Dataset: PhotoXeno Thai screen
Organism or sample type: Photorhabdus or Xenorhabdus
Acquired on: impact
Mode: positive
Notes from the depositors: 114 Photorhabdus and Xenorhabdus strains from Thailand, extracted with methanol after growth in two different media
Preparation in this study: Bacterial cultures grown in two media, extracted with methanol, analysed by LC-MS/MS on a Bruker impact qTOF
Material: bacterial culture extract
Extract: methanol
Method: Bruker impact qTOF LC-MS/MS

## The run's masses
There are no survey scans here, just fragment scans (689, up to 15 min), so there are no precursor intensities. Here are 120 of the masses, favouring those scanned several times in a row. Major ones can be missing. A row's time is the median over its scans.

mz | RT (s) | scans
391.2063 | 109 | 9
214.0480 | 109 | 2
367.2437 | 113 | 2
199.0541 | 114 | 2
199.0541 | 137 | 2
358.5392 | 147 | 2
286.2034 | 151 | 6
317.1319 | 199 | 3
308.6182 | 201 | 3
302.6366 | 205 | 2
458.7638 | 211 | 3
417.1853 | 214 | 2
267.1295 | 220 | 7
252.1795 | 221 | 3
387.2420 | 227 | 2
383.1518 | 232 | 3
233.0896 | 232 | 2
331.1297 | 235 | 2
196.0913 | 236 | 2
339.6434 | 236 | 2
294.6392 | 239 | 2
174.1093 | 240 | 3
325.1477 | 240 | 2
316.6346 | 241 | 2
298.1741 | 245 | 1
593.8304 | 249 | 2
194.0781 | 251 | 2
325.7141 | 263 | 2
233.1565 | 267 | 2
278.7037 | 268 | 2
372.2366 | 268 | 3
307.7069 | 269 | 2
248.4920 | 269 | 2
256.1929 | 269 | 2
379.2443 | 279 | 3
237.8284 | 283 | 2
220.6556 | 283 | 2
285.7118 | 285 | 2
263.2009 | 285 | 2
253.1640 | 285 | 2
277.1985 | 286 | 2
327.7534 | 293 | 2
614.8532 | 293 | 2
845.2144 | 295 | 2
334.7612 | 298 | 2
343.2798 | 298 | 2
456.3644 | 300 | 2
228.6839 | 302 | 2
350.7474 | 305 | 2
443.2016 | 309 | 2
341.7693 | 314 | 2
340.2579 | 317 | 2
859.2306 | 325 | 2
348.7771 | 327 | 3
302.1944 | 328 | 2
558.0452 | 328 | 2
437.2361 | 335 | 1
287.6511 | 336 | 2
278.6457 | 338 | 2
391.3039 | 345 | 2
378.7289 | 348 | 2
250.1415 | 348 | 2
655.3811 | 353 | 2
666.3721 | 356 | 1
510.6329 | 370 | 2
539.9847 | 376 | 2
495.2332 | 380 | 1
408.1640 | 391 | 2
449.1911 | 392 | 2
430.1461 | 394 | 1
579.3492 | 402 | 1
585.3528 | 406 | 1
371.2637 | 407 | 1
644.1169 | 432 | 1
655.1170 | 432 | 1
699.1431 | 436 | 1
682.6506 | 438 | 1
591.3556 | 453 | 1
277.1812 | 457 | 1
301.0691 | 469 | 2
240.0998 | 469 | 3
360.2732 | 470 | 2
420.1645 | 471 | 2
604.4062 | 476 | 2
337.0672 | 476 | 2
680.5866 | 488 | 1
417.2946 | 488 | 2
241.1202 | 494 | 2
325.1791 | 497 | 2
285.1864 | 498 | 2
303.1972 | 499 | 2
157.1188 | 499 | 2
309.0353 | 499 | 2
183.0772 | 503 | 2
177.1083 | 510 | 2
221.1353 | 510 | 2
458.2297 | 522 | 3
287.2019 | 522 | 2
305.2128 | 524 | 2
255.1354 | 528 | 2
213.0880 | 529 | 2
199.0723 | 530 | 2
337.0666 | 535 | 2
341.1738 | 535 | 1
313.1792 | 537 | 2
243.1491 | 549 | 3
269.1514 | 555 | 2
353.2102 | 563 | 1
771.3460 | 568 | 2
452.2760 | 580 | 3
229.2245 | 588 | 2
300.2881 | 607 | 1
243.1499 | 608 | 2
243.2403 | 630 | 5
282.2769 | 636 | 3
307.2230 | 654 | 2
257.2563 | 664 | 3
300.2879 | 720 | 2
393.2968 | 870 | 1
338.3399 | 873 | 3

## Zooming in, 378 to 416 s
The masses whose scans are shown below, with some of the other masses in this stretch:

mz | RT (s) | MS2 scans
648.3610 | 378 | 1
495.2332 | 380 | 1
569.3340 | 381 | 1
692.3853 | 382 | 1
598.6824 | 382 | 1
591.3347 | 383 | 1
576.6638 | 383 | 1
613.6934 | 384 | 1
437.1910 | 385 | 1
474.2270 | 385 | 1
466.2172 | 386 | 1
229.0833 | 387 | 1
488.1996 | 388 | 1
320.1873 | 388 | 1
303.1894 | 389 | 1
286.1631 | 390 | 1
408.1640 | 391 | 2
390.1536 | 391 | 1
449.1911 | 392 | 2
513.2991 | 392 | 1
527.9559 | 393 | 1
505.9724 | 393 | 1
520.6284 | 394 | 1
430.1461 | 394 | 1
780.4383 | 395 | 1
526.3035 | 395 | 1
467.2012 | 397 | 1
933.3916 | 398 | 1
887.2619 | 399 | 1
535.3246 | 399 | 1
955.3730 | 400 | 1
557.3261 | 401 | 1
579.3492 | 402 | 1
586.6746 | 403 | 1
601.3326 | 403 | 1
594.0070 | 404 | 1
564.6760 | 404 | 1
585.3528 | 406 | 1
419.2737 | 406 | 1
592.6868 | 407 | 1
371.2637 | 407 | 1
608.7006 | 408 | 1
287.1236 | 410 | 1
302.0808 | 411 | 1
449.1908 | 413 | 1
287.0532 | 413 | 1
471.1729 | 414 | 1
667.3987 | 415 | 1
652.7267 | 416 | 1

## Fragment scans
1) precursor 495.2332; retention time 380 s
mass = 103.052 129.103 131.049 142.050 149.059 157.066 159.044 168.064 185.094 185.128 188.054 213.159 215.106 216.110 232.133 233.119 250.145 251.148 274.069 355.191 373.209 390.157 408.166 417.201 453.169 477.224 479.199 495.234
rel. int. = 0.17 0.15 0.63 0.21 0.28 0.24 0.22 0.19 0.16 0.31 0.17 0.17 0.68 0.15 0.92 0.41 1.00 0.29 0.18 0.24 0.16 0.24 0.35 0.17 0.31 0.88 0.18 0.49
Losses from the precursor: H2O to 477.224. Formula candidates: C24H35N2O9+ 0.10.

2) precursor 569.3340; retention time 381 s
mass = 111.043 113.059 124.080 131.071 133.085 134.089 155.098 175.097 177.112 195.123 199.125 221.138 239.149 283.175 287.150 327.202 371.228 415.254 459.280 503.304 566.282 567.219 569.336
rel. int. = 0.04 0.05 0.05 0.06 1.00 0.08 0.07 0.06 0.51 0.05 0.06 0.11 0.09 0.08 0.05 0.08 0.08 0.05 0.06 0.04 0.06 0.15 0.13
Tentative composition C31H45N4O6+. This ion alone may not settle the call. Confidence 0.70.
Peak assignments:
- m/z 111.043 C6H7O2+
- m/z 113.059 C6H9O2+
- m/z 131.071 C6H11O3+
- m/z 283.175 C13H23N4O3+
- m/z 459.280 C26H39N2O5+
- m/z 569.336 C31H45N4O6+ precursor

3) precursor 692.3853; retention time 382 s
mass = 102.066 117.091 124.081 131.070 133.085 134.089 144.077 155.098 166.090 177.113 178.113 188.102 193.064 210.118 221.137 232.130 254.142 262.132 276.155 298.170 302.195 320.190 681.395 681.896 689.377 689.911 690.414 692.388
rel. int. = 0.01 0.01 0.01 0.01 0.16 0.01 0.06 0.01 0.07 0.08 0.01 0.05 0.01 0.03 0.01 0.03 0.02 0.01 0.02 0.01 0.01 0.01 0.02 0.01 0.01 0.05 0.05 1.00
No confident match or formula.

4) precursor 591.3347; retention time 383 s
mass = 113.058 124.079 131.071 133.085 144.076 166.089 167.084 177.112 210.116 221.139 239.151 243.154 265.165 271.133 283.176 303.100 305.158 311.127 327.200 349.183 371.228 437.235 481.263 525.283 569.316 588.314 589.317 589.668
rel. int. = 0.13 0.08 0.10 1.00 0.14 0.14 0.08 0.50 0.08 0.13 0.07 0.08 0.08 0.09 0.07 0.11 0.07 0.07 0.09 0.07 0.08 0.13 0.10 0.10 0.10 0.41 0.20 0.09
Formula candidates: C29H51O12+ 0.33.

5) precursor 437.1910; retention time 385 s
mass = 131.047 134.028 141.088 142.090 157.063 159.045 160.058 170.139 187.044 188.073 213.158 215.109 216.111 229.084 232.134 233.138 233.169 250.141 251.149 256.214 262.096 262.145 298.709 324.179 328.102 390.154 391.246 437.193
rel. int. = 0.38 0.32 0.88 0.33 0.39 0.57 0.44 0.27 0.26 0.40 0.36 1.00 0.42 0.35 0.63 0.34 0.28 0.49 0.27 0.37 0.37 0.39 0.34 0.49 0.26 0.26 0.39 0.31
No confident match or formula.

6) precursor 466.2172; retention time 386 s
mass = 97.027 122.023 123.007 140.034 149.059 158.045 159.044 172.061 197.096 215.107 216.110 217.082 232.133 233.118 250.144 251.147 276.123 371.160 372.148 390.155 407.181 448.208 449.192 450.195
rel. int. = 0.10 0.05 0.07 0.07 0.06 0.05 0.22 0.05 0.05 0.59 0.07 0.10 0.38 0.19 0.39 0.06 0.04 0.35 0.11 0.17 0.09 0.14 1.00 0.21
Tentatively CC(=O)NC1CC(=O)OC1C(O)C(=O)NC(CC(C)C)C1Cc2cccc(O)c2C(=O)O1 or a related isomer (C22H28N2O8, [M+NH4]+). Confidence 0.51.
Peak assignments:
- m/z 97.027 C5H5O2+
- m/z 122.023 C6H4NO2+
- m/z 140.034 C6H6NO3+
- m/z 149.059 C9H9O2+
- m/z 158.045 C6H8NO4+
- m/z 159.044 C10H7O2+
- m/z 172.061 C7H10NO4+
- m/z 197.096 C14H13O+
- m/z 215.107 C14H15O2+
- m/z 232.133 C14H18NO2+
- m/z 233.118 C14H17O3+
- m/z 250.144 C14H20NO3+
- m/z 276.123 C15H18NO4+
- m/z 371.160 C20H23N2O5+
- m/z 390.155 C20H24NO7+ (C2H8N2O lost)
- m/z 407.181 C20H27N2O7+ (C2H5NO lost)
- m/z 448.208 C22H30N3O7+ (H2O lost)
- m/z 449.192 C22H29N2O8+ (NH3 lost)
Ranked candidates:
- CC(=O)NC1CC(=O)OC1C(O)C(=O)NC(CC(C)C)C1Cc2cccc(O)c2C(=O)O1 as [M+NH4]+ (38%)
- CC(=O)NC(CC(N)=O)C(O)C(O)C(=O)NC(CC(C)C)C1Cc2cccc(O)c2C(=O)O1 as [M+H]+ (14%)
- something else (48%)

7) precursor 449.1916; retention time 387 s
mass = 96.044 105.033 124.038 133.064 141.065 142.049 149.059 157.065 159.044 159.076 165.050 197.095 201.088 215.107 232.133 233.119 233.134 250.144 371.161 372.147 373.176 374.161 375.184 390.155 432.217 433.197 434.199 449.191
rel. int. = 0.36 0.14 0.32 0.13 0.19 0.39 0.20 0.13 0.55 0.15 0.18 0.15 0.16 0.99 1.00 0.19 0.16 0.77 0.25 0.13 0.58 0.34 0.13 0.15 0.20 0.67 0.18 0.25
Tentatively CC(=O)NC1CC(=O)OC1C(O)C(=O)NC(CC(C)C)C1Cc2cccc(O)c2C(=O)O1 or a related isomer (C22H28N2O8, [M+H]+). Confidence 0.51.
Peak assignments:
- m/z 96.044 C5H6NO+
- m/z 105.033 C7H5O+
- m/z 124.038 C6H6NO2+
- m/z 133.064 C9H9O+
- m/z 141.065 C6H9N2O2+
- m/z 142.049 C6H8NO3+
- m/z 149.059 C9H9O2+
- m/z 157.065 C11H9O+
- m/z 159.044 C10H7O2+
- m/z 159.076 C6H11N2O3+
- m/z 165.050 C4H9N2O5+
- m/z 197.095 C14H13O+
- m/z 215.107 C14H15O2+
- m/z 232.133 C14H18NO2+
- m/z 250.144 C14H20NO3+
- m/z 371.161 C20H23N2O5+ (C2H6O3 lost)
- m/z 373.176 C20H25N2O5+ (C2H4O3 lost)
- m/z 374.161 C20H24NO6+ (C2H5NO2 lost)
- m/z 390.155 C20H24NO7+ (C2H5NO lost)
- m/z 449.191 C22H29N2O8+ precursor
Ranked candidates for C22H28N2O8 [M+H]+:
- CC(=O)NC1CC(=O)OC1C(O)C(=O)NC(CC(C)C)C1Cc2cccc(O)c2C(=O)O1 (35%)
- CC(=O)OC(C(=O)NC(CC(C)C)C1Cc2cccc(O)c2C(=O)O1)C1OC(=O)CC1N (in silico) (4%)
- something else (61%)

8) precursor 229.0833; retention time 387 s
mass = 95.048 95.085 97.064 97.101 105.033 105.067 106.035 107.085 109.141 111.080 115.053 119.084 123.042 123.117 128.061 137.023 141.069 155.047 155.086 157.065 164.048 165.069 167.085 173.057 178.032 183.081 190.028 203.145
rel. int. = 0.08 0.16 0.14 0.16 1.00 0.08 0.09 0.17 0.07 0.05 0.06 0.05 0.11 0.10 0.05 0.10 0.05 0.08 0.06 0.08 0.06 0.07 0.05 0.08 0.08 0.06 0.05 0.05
Tentative composition C14H13O3+. Confidence 0.86.
Peak assignments:
- m/z 95.048 C6H7O+
- m/z 97.064 C6H9O+
- m/z 105.033 C7H5O+
- m/z 115.053 C9H7+
- m/z 123.042 C7H7O2+
- m/z 137.023 C7H5O3+ (C7H8 lost)
- m/z 141.069 C11H9+ (C3H4O3 lost)
- m/z 155.047 C11H7O+ (C3H6O2 lost)
- m/z 155.086 C12H11+ (C2H2O3 lost)
- m/z 157.065 C11H9O+ (C3H4O2 lost)
- m/z 165.069 C13H9+ (CH2O2 + H2O lost)
- m/z 167.085 C13H11+ (CH2O3 lost)
- m/z 183.081 C13H11O+ (CH2O2 lost)
Ranked candidates for C14H12O3 [M+H]+:
- Benzilic acid, O=C(O)C(O)(c1ccccc1)c1ccccc1 (25%)
- 2-Methoxyphenyl benzoate, COc1ccccc1OC(=O)c1ccccc1 (4%)
- something else (71%)

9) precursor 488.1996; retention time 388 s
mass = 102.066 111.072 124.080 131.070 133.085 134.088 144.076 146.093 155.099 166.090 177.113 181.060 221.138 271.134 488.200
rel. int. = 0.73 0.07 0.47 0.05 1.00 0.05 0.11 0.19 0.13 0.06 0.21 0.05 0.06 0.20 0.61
Ion C22H31N3NaO8+, likely [M+Na]+ of C22H31N3O8; structure open. This ion alone may not settle the call. Confidence 0.79.
Peak assignments:
- m/z 102.066 C3H8N3O+
- m/z 131.070 C6H11O3+
- m/z 133.085 C6H13O3+
- m/z 177.113 C8H17O4+
- m/z 221.138 C10H21O5+
- m/z 488.200 C22H31N3NaO8+ precursor

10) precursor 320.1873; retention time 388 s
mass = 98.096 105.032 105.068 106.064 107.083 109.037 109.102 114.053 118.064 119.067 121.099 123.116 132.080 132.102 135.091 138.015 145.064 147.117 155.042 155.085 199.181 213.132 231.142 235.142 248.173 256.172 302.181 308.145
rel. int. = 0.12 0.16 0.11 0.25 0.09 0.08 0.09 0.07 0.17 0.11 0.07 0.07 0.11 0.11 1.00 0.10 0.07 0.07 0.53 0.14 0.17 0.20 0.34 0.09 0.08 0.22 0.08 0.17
Tentative composition C15H30NO4S+. A better scan would help confirm this. Much of the strong signal is not assigned to this ion.

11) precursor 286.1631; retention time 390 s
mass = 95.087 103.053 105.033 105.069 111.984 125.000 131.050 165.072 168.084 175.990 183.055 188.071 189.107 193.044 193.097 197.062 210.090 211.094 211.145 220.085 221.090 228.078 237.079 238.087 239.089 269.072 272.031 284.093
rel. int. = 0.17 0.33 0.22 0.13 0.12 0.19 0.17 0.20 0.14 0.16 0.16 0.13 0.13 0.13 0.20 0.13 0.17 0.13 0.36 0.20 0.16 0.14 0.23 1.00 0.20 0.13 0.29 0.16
Tentative composition C14H24NO5+. This ion alone may not settle the call. Much of the strong signal is not assigned to this ion.

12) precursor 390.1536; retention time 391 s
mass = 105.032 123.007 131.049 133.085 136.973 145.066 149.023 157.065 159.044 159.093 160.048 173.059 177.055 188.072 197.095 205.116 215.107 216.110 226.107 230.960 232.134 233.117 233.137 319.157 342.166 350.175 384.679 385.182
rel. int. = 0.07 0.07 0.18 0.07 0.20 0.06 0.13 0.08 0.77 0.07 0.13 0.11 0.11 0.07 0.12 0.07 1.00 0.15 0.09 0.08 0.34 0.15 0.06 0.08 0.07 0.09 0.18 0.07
Tentatively AI-77-F, CC(C)CC(NC(=O)C(O)C1C=CC(=O)O1)C1Cc2cccc(O)c2C(=O)O1 (C20H23NO7, [M+H]+). Confidence 0.50.
Peak assignments:
- m/z 105.032 C7H5O+
- m/z 131.049 C9H7O+
- m/z 133.085 C6H13O3+
- m/z 149.023 C8H5O3+
- m/z 157.065 C11H9O+
- m/z 159.044 C10H7O2+
- m/z 173.059 C11H9O2+
- m/z 177.055 C10H9O3+
- m/z 188.072 C11H10NO2+
- m/z 197.095 C14H13O+
- m/z 215.107 C14H15O2+
- m/z 226.107 C11H16NO4+
- m/z 232.134 C14H18NO2+
- m/z 233.117 C14H17O3+
Ranked candidates for C20H23NO7 [M+H]+:
- AI-77-F, CC(C)CC(NC(=O)C(O)C1C=CC(=O)O1)C1Cc2cccc(O)c2C(=O)O1 (50%)
- something else (50%)

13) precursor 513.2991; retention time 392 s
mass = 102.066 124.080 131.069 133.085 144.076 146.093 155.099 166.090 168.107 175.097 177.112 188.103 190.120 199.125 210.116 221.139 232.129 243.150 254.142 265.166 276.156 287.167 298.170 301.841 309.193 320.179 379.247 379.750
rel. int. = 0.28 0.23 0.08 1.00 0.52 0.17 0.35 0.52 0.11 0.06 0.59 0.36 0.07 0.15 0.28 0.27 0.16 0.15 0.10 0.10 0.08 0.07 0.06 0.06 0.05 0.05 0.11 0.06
Tentatively CC(C)CC(N)C(=O)NC(CC(C)C)C(=O)NC(C(=O)NC(Cc1ccccc1)C(=O)O)C(C)C or a related isomer (C26H42N4O5, [M+Na]+). This ion alone may not settle the call. Confidence 0.50.
Peak assignments:
- m/z 102.066 C3H8N3O+
- m/z 131.069 C6H11O3+
- m/z 243.150 C15H19N2O+
- m/z 298.170 C12H25N3NaO4+
- m/z 320.179 C16H27NNaO4+

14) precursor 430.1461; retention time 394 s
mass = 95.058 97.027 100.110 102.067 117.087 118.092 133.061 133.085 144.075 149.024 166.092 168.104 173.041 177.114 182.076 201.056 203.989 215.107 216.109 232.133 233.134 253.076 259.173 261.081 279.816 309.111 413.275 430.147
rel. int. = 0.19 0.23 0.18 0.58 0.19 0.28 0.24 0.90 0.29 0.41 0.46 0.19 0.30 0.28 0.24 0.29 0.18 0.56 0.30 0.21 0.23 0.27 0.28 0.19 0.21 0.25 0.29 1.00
Ion C20H25NNaO8+, likely [M+Na]+ of C20H25NO8; structure open. This ion alone may not settle the call. Confidence 0.84.
Peak assignments:
- m/z 100.110 C6H14N+
- m/z 133.061 C7H10NaO+
- m/z 133.085 C6H13O3+
- m/z 149.024 C8H5O3+
- m/z 173.041 C5H10NaO5+
- m/z 182.076 C7H13NNaO3+
- m/z 215.107 C14H15O2+
- m/z 232.133 C14H18NO2+
- m/z 233.134 C11H21O5+
- m/z 430.147 C20H25NNaO8+ precursor

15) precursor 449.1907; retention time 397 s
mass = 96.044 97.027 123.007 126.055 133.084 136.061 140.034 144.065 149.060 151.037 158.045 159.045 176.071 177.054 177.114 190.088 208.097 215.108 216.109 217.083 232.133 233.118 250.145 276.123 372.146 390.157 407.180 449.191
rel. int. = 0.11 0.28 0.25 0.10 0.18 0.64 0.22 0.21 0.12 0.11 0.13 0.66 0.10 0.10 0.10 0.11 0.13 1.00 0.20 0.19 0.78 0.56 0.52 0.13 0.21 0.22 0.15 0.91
Tentatively CC(=O)NC1CC(=O)OC1C(O)C(=O)NC(CC(C)C)C1Cc2cccc(O)c2C(=O)O1 or a related isomer (C22H28N2O8, [M+H]+). Confidence 0.51.
Peak assignments:
- m/z 96.044 C5H6NO+
- m/z 97.027 C5H5O2+
- m/z 126.055 C6H8NO2+
- m/z 133.084 C6H13O3+
- m/z 136.061 C4H10NO4+
- m/z 140.034 C6H6NO3+
- m/z 144.065 C6H10NO3+
- m/z 149.060 C9H9O2+
- m/z 151.037 C8H7O3+
- m/z 158.045 C6H8NO4+
- m/z 159.045 C10H7O2+
- m/z 176.071 C10H10NO2+
- m/z 177.054 C10H9O3+
- m/z 208.097 C11H14NO3+
- m/z 215.108 C14H15O2+
- m/z 232.133 C14H18NO2+
- m/z 276.123 C15H18NO4+
- m/z 372.146 C20H22NO6+ (C2H7NO2 lost)
- m/z 390.157 C20H24NO7+ (C2H5NO lost)
- m/z 407.180 C20H27N2O7+ (C2H2O lost)
- m/z 449.191 C22H29N2O8+ precursor
Ranked candidates for C22H28N2O8 [M+H]+:
- CC(=O)NC1CC(=O)OC1C(O)C(=O)NC(CC(C)C)C1Cc2cccc(O)c2C(=O)O1 (42%)
- something else (58%)

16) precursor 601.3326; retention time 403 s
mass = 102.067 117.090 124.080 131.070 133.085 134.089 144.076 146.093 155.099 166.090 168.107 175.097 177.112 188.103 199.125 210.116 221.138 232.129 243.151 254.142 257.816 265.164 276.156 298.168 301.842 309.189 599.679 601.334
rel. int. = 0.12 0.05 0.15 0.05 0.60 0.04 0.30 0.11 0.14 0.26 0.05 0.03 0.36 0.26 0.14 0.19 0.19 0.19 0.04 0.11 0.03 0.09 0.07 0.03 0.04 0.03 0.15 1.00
Formula candidates: C27H54O12P+ 0.20.

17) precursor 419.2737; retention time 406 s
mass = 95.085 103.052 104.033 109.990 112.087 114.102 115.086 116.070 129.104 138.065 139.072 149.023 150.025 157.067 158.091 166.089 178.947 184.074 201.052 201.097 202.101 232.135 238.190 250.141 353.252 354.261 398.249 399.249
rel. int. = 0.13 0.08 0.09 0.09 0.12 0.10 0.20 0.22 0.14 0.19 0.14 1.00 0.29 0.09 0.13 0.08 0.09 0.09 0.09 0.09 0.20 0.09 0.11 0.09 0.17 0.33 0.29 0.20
Fragments with one fitting formula: 116.070 C5H10NO2+, 115.086 C5H11N2O+, 104.033 C3H6NO3+.

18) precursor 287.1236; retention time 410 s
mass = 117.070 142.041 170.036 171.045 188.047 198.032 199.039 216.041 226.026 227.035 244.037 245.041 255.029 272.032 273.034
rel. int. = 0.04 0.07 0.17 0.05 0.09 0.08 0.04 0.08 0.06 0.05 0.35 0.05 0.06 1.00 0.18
Reads as metal adduct ion. Confidence 0.54.

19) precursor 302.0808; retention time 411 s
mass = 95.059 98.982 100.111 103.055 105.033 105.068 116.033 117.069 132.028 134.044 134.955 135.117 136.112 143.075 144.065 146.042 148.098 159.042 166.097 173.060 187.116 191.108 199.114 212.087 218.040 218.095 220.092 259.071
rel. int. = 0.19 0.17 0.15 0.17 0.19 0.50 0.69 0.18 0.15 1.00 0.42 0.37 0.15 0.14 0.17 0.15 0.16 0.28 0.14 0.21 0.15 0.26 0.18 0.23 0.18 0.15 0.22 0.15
Fragments with one fitting formula: 136.112 C9H14N+, 135.117 C10H15+, 116.033 C4H6NO3+, 100.111 C6H14N+.

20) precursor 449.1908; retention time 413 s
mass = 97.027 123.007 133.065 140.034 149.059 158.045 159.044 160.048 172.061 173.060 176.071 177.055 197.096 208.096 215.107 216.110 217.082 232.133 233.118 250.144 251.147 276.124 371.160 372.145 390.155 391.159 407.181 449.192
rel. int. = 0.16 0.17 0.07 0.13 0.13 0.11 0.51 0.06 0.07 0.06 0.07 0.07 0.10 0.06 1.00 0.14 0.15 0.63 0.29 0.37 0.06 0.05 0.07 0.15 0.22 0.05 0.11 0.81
Tentatively CC(=O)NC1CC(=O)OC1C(O)C(=O)NC(CC(C)C)C1Cc2cccc(O)c2C(=O)O1 or a related isomer (C22H28N2O8, [M+H]+). Confidence 0.52.
Peak assignments:
- m/z 97.027 C5H5O2+
- m/z 133.065 C9H9O+
- m/z 140.034 C6H6NO3+
- m/z 149.059 C9H9O2+
- m/z 158.045 C6H8NO4+
- m/z 159.044 C10H7O2+
- m/z 172.061 C7H10NO4+
- m/z 173.060 C11H9O2+
- m/z 176.071 C10H10NO2+
- m/z 177.055 C10H9O3+
- m/z 197.096 C14H13O+
- m/z 208.096 C11H14NO3+
- m/z 215.107 C14H15O2+
- m/z 217.082 C8H13N2O5+
- m/z 232.133 C14H18NO2+
- m/z 233.118 C14H17O3+
- m/z 250.144 C14H20NO3+
- m/z 276.124 C15H18NO4+
- m/z 371.160 C20H23N2O5+ (C2H6O3 lost)
- m/z 372.145 C20H22NO6+ (C2H7NO2 lost)
- m/z 390.155 C20H24NO7+ (C2H5NO lost)
- m/z 407.181 C20H27N2O7+ (C2H2O lost)
- m/z 449.192 C22H29N2O8+ precursor
Ranked candidates for C22H28N2O8 [M+H]+:
- CC(=O)NC1CC(=O)OC1C(O)C(=O)NC(CC(C)C)C1Cc2cccc(O)c2C(=O)O1 (42%)
- something else (58%)

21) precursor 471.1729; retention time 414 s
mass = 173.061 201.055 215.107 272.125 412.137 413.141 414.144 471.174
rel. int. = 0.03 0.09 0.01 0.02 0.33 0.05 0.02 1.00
Comes out with scan 20, and together they fit one molecule, C22H28N2O8, as [M+H]+ there and [M+Na]+ here. Tentatively CC(=O)NC1CC(=O)OC1C(O)C(=O)NC(CC(C)C)C1Cc2cccc(O)c2C(=O)O1 (C22H28N2O8, [M+Na]+). Confidence 0.64.
Peak assignments:
- m/z 173.061 C11H9O2+
- m/z 201.055 C12H9O3+
- m/z 215.107 C14H15O2+
- m/z 471.174 C22H28N2NaO8+ precursor
Ranked candidates for C22H28N2O8 [M+Na]+:
- CC(=O)NC1CC(=O)OC1C(O)C(=O)NC(CC(C)C)C1Cc2cccc(O)c2C(=O)O1 (64%)
- something else (36%)

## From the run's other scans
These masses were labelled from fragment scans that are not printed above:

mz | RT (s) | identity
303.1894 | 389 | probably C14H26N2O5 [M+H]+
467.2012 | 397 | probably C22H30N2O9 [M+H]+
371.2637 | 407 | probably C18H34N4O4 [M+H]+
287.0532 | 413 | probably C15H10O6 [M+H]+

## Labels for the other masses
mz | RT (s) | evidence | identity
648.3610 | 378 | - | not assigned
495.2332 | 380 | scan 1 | not assigned
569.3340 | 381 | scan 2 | tentatively C31H45N4O6+
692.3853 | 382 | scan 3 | not assigned
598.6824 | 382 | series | probably a PEG-type polymer or detergent, in a series 44.026 Da apart in neutral mass
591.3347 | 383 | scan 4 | not assigned
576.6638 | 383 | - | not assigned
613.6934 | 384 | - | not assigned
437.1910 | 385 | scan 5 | not assigned
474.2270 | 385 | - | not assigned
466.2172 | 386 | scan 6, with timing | tentatively CC(=O)NC1CC(=O)OC1C(O)C(=O)NC(CC(C)C)C1Cc2cccc(O)c2C(=O)O1 or an isomer, C22H28N2O8 [M+NH4]+, though it may just be [M+H]+ of the molecule that gives 488.1996 (C22H31N3O8)
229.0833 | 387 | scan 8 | tentatively C14H13O3+
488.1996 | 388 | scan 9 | probably C22H31N3O8 [M+Na]+
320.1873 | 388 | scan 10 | tentatively C15H30NO4S+ (the spectrum may be mixed)
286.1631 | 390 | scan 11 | tentatively C14H24NO5+ (the spectrum may be mixed)
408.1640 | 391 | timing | probably [M+H]+ of the molecule that gives 430.1461 (C20H25NO8)
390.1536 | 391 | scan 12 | tentatively AI-77-F, C20H23NO7 [M+H]+
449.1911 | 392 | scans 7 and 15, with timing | tentatively CC(=O)NC1CC(=O)OC1C(O)C(=O)NC(CC(C)C)C1Cc2cccc(O)c2C(=O)O1 or an isomer, C22H28N2O8 [M+H]+, though it may just be [M+H-H2O]+ of the molecule that gives 467.2012 (C22H30N2O9)
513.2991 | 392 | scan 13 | tentatively CC(C)CC(N)C(=O)NC(CC(C)C)C(=O)NC(C(=O)NC(Cc1ccccc1)C(=O)O)C(C)C or an isomer, C26H42N4O5 [M+Na]+
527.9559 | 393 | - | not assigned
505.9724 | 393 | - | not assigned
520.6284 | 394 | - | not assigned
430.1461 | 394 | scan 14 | probably C20H25NO8 [M+Na]+
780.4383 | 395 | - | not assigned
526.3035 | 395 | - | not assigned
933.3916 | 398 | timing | probably [2M+H]+ of the molecule that gives 467.2012 (C22H30N2O9)
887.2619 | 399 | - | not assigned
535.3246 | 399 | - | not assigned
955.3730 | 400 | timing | probably [2M+Na]+ of the molecule that gives 467.2012 (C22H30N2O9)
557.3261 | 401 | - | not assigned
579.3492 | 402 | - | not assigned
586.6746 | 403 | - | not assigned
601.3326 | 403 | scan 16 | not assigned
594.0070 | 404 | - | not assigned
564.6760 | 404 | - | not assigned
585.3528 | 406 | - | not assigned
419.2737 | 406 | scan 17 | not assigned
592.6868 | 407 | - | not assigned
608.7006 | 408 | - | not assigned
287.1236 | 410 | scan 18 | probably a metal adduct ion
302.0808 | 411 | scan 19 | not assigned
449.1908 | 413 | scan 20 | tentatively CC(=O)NC1CC(=O)OC1C(O)C(=O)NC(CC(C)C)C1Cc2cccc(O)c2C(=O)O1 or an isomer, C22H28N2O8 [M+H]+
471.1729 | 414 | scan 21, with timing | probably [M+Na]+ of the molecule that gives 449.1908 (C22H28N2O8)
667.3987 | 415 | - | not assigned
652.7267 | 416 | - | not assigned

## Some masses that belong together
- At 394 s, 2 masses probably come from one molecule, C20H25NO8: 430.1461 [M+Na]+ and 408.1640 [M+H]+.
- At 397 s, 3 masses probably come from one molecule, C22H30N2O9: 467.2012 [M+H]+, 933.3916 [2M+H]+ and 955.3730 [2M+Na]+.
- At 413 s, 2 masses probably come from one molecule, tentatively CC(=O)NC1CC(=O)OC1C(O)C(=O)NC(CC(C)C)C1Cc2cccc(O)c2C(=O)O1 or an isomer (C22H28N2O8): 449.1908 [M+H]+ and 471.1729 [M+Na]+.